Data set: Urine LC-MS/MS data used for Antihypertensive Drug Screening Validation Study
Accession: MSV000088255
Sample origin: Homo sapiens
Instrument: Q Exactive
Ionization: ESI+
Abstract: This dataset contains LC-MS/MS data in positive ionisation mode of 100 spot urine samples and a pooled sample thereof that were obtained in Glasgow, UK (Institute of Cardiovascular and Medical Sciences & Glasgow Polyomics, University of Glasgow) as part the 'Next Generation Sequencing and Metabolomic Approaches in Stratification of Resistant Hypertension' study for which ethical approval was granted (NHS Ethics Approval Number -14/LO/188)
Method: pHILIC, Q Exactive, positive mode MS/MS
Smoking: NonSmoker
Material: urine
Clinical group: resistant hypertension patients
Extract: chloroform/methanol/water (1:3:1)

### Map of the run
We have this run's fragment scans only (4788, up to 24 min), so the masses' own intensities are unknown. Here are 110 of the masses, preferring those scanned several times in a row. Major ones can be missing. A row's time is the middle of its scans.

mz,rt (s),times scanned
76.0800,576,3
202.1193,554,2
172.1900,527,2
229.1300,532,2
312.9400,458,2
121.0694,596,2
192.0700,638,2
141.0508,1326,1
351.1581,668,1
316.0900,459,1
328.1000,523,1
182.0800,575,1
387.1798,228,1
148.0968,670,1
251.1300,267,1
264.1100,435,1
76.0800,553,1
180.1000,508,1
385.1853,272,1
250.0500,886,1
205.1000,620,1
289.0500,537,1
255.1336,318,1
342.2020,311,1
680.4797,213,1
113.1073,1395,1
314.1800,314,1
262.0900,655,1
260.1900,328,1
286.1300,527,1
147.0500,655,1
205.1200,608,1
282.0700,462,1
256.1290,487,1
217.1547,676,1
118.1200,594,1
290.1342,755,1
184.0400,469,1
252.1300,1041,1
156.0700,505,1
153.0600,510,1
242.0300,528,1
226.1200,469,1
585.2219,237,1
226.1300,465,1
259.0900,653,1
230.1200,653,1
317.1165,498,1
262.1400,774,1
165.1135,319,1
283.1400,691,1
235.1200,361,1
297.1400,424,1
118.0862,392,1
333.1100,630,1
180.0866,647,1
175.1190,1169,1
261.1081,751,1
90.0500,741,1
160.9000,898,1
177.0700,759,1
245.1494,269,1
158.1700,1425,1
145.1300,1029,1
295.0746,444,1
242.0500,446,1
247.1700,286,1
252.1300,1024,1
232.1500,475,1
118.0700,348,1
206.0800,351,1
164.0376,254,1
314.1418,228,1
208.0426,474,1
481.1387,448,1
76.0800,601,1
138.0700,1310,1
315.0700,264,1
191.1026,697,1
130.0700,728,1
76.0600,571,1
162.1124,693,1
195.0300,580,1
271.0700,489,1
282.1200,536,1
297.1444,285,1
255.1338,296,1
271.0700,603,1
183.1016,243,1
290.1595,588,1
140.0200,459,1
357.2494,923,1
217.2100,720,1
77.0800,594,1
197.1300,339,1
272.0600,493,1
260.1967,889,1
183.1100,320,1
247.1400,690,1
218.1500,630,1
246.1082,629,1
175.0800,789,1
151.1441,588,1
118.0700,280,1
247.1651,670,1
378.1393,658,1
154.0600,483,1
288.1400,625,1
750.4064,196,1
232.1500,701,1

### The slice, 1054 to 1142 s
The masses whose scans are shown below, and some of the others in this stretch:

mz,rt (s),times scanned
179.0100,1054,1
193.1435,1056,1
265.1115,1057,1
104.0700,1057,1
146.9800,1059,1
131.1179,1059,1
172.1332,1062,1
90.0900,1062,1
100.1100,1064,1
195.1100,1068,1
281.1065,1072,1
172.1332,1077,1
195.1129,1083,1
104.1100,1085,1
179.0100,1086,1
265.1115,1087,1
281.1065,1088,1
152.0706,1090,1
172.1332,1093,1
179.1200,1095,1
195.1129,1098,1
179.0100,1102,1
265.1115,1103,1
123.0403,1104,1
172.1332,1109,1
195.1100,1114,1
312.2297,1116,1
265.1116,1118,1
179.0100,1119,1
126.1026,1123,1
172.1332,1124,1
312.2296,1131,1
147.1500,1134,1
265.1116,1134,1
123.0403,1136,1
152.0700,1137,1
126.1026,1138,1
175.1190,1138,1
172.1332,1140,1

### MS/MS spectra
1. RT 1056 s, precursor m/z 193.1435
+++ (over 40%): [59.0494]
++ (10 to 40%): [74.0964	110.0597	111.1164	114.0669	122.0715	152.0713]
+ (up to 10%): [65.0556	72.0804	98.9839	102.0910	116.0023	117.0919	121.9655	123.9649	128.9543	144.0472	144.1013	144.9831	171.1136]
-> Low-mass fragments fit 122.0715 C6H8N3+, 74.0964 C4H12N+, 59.0494 C3H7O+.

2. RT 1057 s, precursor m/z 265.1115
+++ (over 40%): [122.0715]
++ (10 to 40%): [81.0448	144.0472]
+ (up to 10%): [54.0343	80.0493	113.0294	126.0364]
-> [M]+, C12H17N4OS, Cc1ncc(C[n+]2csc(CCO)c2C)c(=N)[nH]1, Thiamine [level 2]. Belongs to Organoheterocyclic compounds > Diazines.
Peak formulas, by exact mass:
  54.0343 C3H4N+
  80.0493 C5H6N+
  81.0448 C4H5N2+
  122.0715 C6H8N3+ (*Cc1cnc(C)[nH]c1=N)
  126.0364 C6H8NS+
  144.0472 C6H10NOS+

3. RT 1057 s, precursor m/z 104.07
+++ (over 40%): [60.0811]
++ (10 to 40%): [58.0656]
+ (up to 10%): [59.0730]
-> Low-mass fragments fit 60.0811 C3H10N+, 58.0656 C3H8N+.

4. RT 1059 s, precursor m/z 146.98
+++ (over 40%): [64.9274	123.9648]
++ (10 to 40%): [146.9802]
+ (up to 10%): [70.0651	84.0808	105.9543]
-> Reads as inorganic or metal-containing ion.

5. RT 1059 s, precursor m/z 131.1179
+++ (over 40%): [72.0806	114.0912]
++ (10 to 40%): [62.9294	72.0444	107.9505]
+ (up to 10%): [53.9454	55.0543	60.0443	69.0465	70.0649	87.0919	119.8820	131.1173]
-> [M+H]+ of N-acetylputrescine (C6H14N2O); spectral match. CC(=O)NCCCCN. (Organic acids and derivatives / Carboximidic acids and derivatives).
Peak formulas, by exact mass:
  55.0543 C4H7+
  60.0443 C2H6NO+
  72.0444 C3H6NO+
  72.0806 C4H10N+ (*CCCCN)
  114.0912 C6H12NO+
  131.1173 C6H15N2O+ precursor

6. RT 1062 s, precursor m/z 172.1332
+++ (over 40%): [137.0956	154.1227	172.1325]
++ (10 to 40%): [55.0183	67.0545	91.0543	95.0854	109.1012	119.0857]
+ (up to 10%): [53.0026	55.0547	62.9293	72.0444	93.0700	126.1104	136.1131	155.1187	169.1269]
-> [M+H]+, C9H17NO2, C(=O)(O)CC1(CN)CCCCC1, gabapentin [level 2].
Peak formulas, by exact mass:
  55.0183 C3H3O+
  67.0545 C5H7+
  91.0543 C7H7+
  93.0700 C7H9+
  95.0854 C7H11+
  109.1012 C8H13+
  119.0857 C9H11+
  136.1131 C9H14N+
  137.0956 C9H13O+
  154.1227 C9H16NO+
  172.1325 C9H18NO2+ precursor

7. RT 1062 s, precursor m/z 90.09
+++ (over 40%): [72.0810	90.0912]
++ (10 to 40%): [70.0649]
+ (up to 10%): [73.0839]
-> Low-mass fragments fit 72.0810 C4H10N+.

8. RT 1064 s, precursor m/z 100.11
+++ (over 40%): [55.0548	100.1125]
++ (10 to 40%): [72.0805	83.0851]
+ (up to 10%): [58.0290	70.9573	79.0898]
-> Low-mass fragments fit 83.0851 C6H11+, 72.0805 C4H10N+.

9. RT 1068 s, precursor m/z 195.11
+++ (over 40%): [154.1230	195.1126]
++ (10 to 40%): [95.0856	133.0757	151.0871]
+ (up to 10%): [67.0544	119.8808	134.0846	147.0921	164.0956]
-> Low-mass fragments fit 151.0871 C8H11N2O+, 95.0856 C7H11+, 67.0544 C5H7+.

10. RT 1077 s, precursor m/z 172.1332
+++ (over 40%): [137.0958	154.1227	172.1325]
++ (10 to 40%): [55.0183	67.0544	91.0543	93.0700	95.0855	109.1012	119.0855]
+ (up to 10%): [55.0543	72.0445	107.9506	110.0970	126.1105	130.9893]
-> C9H17NO2, seen as [M+H]+. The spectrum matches gabapentin, NCC1(CC(=O)O)CCCCC1 (MSI level 2). Compound class: Organic acids and derivatives > Carboxylic acids and derivatives.
Peak formulas, by exact mass:
  55.0183 C3H3O+
  67.0544 C5H7+
  91.0543 C7H7+
  93.0700 C7H9+
  95.0855 C7H11+
  109.1012 C8H13+
  110.0970 C7H12N+
  119.0855 C9H11+
  137.0958 C9H13O+
  154.1227 C9H16NO+
  172.1325 C9H18NO2+ precursor

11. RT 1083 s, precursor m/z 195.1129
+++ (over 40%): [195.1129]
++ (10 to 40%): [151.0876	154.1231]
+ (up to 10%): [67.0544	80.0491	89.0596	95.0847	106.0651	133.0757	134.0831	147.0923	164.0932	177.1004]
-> Low-mass fragments fit 164.0932 C7H10N5+, 133.0757 C8H9N2+, 106.0651 C7H8N+, 89.0596 C4H9O2+, 80.0491 C5H6N+.

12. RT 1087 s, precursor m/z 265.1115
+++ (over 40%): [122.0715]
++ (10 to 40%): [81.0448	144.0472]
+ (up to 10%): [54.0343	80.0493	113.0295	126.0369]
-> Level 2: Thiamine | C12H17N4OS | [M]+ | Cc1ncc(C[n+]2csc(CCO)c2C)c(=N)[nH]1. (Diazines).
Peak formulas, by exact mass:
  54.0343 C3H4N+
  80.0493 C5H6N+
  81.0448 C4H5N2+
  122.0715 C6H8N3+ (*Cc1cnc(C)[nH]c1=N)
  126.0369 C6H8NS+
  144.0472 C6H10NOS+

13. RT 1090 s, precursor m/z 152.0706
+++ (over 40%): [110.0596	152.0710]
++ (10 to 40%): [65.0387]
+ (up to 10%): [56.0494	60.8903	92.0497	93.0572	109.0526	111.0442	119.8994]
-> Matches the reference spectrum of 3-Acetamidophenol. Formula C8H9NO2, ion [M+H]+, structure CC(=O)Nc1cccc(O)c1. Alternative with the same formula: 2-Acetamidophenol (CC(=O)Nc1ccccc1O). (Benzene and substituted derivatives).
Peak formulas, by exact mass:
  65.0387 C5H5+
  92.0497 C6H6N+
  110.0596 C6H8NO+
  111.0442 C6H7O2+
  152.0710 C8H10NO2+ precursor

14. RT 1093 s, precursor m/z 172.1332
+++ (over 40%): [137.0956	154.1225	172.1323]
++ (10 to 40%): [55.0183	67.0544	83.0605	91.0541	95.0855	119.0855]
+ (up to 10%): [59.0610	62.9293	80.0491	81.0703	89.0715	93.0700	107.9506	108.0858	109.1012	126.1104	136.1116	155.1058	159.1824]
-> Putatively gabapentin (C9H17NO2, [M+H]+): NCC1(CC(=O)O)CCCCC1.
Peak formulas, by exact mass:
  55.0183 C3H3O+
  67.0544 C5H7+
  81.0703 C6H9+
  91.0541 C7H7+
  93.0700 C7H9+
  95.0855 C7H11+
  109.1012 C8H13+
  119.0855 C9H11+
  136.1116 C9H14N+
  137.0956 C9H13O+
  154.1225 C9H16NO+
  155.1058 C9H15O2+
  172.1323 C9H18NO2+ precursor

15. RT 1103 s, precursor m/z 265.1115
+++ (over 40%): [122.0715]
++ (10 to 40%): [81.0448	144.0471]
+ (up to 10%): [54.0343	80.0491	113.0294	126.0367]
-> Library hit: Thiamine; C12H17N4OS; [M]+; Cc1ncc(C[n+]2csc(CCO)c2C)c(=N)[nH]1. Belongs to Organoheterocyclic compounds > Diazines.
Peak formulas, by exact mass:
  54.0343 C3H4N+
  80.0491 C5H6N+
  81.0448 C4H5N2+
  122.0715 C6H8N3+ (*Cc1cnc(C)[nH]c1=N)
  126.0367 C6H8NS+
  144.0471 C6H10NOS+

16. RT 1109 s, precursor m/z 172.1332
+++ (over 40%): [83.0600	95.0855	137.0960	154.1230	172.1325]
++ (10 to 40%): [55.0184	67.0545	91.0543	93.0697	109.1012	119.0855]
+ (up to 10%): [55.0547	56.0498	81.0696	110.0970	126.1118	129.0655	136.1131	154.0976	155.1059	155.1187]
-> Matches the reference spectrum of gabapentin. Formula C9H17NO2, ion [M+H]+, structure NCC1(CC(=O)O)CCCCC1. Compound class: Organic acids and derivatives > Carboxylic acids and derivatives.
Peak formulas, by exact mass:
  55.0184 C3H3O+
  67.0545 C5H7+
  81.0696 C6H9+
  91.0543 C7H7+
  93.0697 C7H9+
  95.0855 C7H11+
  109.1012 C8H13+
  110.0970 C7H12N+
  119.0855 C9H11+
  136.1131 C9H14N+
  137.0960 C9H13O+
  154.1230 C9H16NO+
  155.1059 C9H15O2+
  172.1325 C9H18NO2+ precursor

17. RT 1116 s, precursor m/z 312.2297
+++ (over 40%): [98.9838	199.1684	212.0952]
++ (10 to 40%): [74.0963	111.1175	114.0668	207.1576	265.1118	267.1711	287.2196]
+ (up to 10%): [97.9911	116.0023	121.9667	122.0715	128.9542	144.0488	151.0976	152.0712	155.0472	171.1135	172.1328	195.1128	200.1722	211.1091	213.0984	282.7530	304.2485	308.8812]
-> Low-mass fragments fit 122.0715 C6H8N3+, 74.0963 C4H12N+.

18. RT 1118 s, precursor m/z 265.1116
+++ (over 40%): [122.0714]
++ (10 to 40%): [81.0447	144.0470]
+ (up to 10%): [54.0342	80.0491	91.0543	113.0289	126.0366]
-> [M]+, C12H17N4OS, Cc1ncc(C[n+]2csc(CCO)c2C)c(=N)[nH]1, Thiamine [level 2]. Compound class: Diazines.
Peak formulas, by exact mass:
  54.0342 C3H4N+
  80.0491 C5H6N+
  81.0447 C4H5N2+
  122.0714 C6H8N3+ (*Cc1cnc(C)[nH]c1=N)
  126.0366 C6H8NS+
  144.0470 C6H10NOS+

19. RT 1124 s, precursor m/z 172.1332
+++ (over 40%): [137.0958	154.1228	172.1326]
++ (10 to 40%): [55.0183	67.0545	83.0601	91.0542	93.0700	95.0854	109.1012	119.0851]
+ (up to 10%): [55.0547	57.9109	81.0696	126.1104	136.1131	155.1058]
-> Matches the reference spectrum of gabapentin. Formula C9H17NO2, ion [M+H]+, structure NCC1(CC(=O)O)CCCCC1. (Organic acids and derivatives > Carboxylic acids and derivatives).
Peak formulas, by exact mass:
  55.0183 C3H3O+
  67.0545 C5H7+
  81.0696 C6H9+
  91.0542 C7H7+
  93.0700 C7H9+
  95.0854 C7H11+
  109.1012 C8H13+
  119.0851 C9H11+
  136.1131 C9H14N+
  137.0958 C9H13O+
  154.1228 C9H16NO+
  155.1058 C9H15O2+
  172.1326 C9H18NO2+ precursor

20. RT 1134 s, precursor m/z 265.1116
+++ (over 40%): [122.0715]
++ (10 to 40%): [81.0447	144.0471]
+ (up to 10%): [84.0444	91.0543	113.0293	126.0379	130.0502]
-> Putatively Thiamine (C12H17N4OS, [M]+): Cc1ncc(C[n+]2csc(CCO)c2C)c(=N)[nH]1. (Diazines).
Peak formulas, by exact mass:
  81.0447 C4H5N2+
  122.0715 C6H8N3+ (*Cc1cnc(C)[nH]c1=N)
  126.0379 C6H8NS+
  144.0471 C6H10NOS+

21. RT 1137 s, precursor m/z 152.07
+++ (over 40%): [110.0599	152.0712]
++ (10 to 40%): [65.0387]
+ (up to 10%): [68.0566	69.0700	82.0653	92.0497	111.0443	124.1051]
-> C8H9NO2, seen as [M+H]+. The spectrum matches Acetaminophen, CC(=O)Nc1ccc(O)cc1 (MSI level 2). Could also be 3-Acetamidophenol (CC(=O)Nc1cccc(O)c1). Compound class: Benzenoids / Phenols.
Peak formulas, by exact mass:
  65.0387 C5H5+
  82.0653 C5H8N+
  92.0497 C6H6N+
  110.0599 C6H8NO+
  111.0443 C6H7O2+
  152.0712 C8H10NO2+ precursor

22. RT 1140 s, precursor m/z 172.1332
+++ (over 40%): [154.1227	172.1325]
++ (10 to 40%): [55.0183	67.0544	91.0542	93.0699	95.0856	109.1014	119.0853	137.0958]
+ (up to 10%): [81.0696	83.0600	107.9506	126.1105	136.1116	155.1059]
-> [M+H]+, C9H17NO2, NCC1(CC(=O)O)CCCCC1, gabapentin [level 2]. Compound class: Carboxylic acids and derivatives.
Peak formulas, by exact mass:
  55.0183 C3H3O+
  67.0544 C5H7+
  81.0696 C6H9+
  91.0542 C7H7+
  93.0699 C7H9+
  95.0856 C7H11+
  109.1014 C8H13+
  119.0853 C9H11+
  136.1116 C9H14N+
  137.0958 C9H13O+
  154.1227 C9H16NO+
  155.1059 C9H15O2+
  172.1325 C9H18NO2+ precursor

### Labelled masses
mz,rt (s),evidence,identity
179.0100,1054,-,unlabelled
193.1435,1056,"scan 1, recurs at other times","unlabelled (perhaps background, or a peak's tail)"
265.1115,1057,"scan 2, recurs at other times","putatively Thiamine, C12H17N4OS [M]+ (perhaps background, or a peak's tail)"
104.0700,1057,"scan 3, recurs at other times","unlabelled (perhaps background, or a peak's tail)"
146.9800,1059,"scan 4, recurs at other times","probably an inorganic or metal-containing ion (perhaps background, or a peak's tail)"
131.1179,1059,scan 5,"putatively N-acetylputrescine, C6H14N2O [M+H]+"
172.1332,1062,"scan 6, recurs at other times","putatively gabapentin, C9H17NO2 [M+H]+ (perhaps background, or a peak's tail)"
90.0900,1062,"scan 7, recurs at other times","unlabelled (perhaps background, or a peak's tail)"
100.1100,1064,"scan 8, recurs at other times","unlabelled (perhaps background, or a peak's tail)"
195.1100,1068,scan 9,unlabelled
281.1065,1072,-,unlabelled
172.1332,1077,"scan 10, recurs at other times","putatively gabapentin, C9H17NO2 [M+H]+ (perhaps background, or a peak's tail)"
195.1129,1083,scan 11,unlabelled
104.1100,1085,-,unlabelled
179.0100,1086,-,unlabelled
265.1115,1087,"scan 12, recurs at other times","putatively Thiamine, C12H17N4OS [M]+ (perhaps background, or a peak's tail)"
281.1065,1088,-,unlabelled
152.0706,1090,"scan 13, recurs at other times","putatively 3-Acetamidophenol or an isomer, C8H9NO2 [M+H]+ (perhaps background, or a peak's tail)"
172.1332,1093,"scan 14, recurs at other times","putatively gabapentin, C9H17NO2 [M+H]+ (perhaps background, or a peak's tail)"
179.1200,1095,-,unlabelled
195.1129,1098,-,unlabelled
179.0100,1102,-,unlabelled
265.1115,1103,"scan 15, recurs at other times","putatively Thiamine, C12H17N4OS [M]+ (perhaps background, or a peak's tail)"
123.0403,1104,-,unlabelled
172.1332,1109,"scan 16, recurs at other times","putatively gabapentin, C9H17NO2 [M+H]+ (perhaps background, or a peak's tail)"
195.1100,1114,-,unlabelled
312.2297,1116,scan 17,unlabelled
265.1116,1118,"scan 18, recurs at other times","putatively Thiamine, C12H17N4OS [M]+ (perhaps background, or a peak's tail)"
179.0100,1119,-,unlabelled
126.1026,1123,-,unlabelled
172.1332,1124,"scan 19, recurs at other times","putatively gabapentin, C9H17NO2 [M+H]+ (perhaps background, or a peak's tail)"
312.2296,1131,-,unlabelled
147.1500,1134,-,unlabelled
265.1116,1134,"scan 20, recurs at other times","putatively Thiamine, C12H17N4OS [M]+ (perhaps background, or a peak's tail)"
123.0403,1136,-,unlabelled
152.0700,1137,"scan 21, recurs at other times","putatively Acetaminophen or an isomer, C8H9NO2 [M+H]+ (perhaps background, or a peak's tail)"
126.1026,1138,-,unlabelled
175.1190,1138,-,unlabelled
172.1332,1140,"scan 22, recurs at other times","putatively gabapentin, C9H17NO2 [M+H]+ (perhaps background, or a peak's tail)"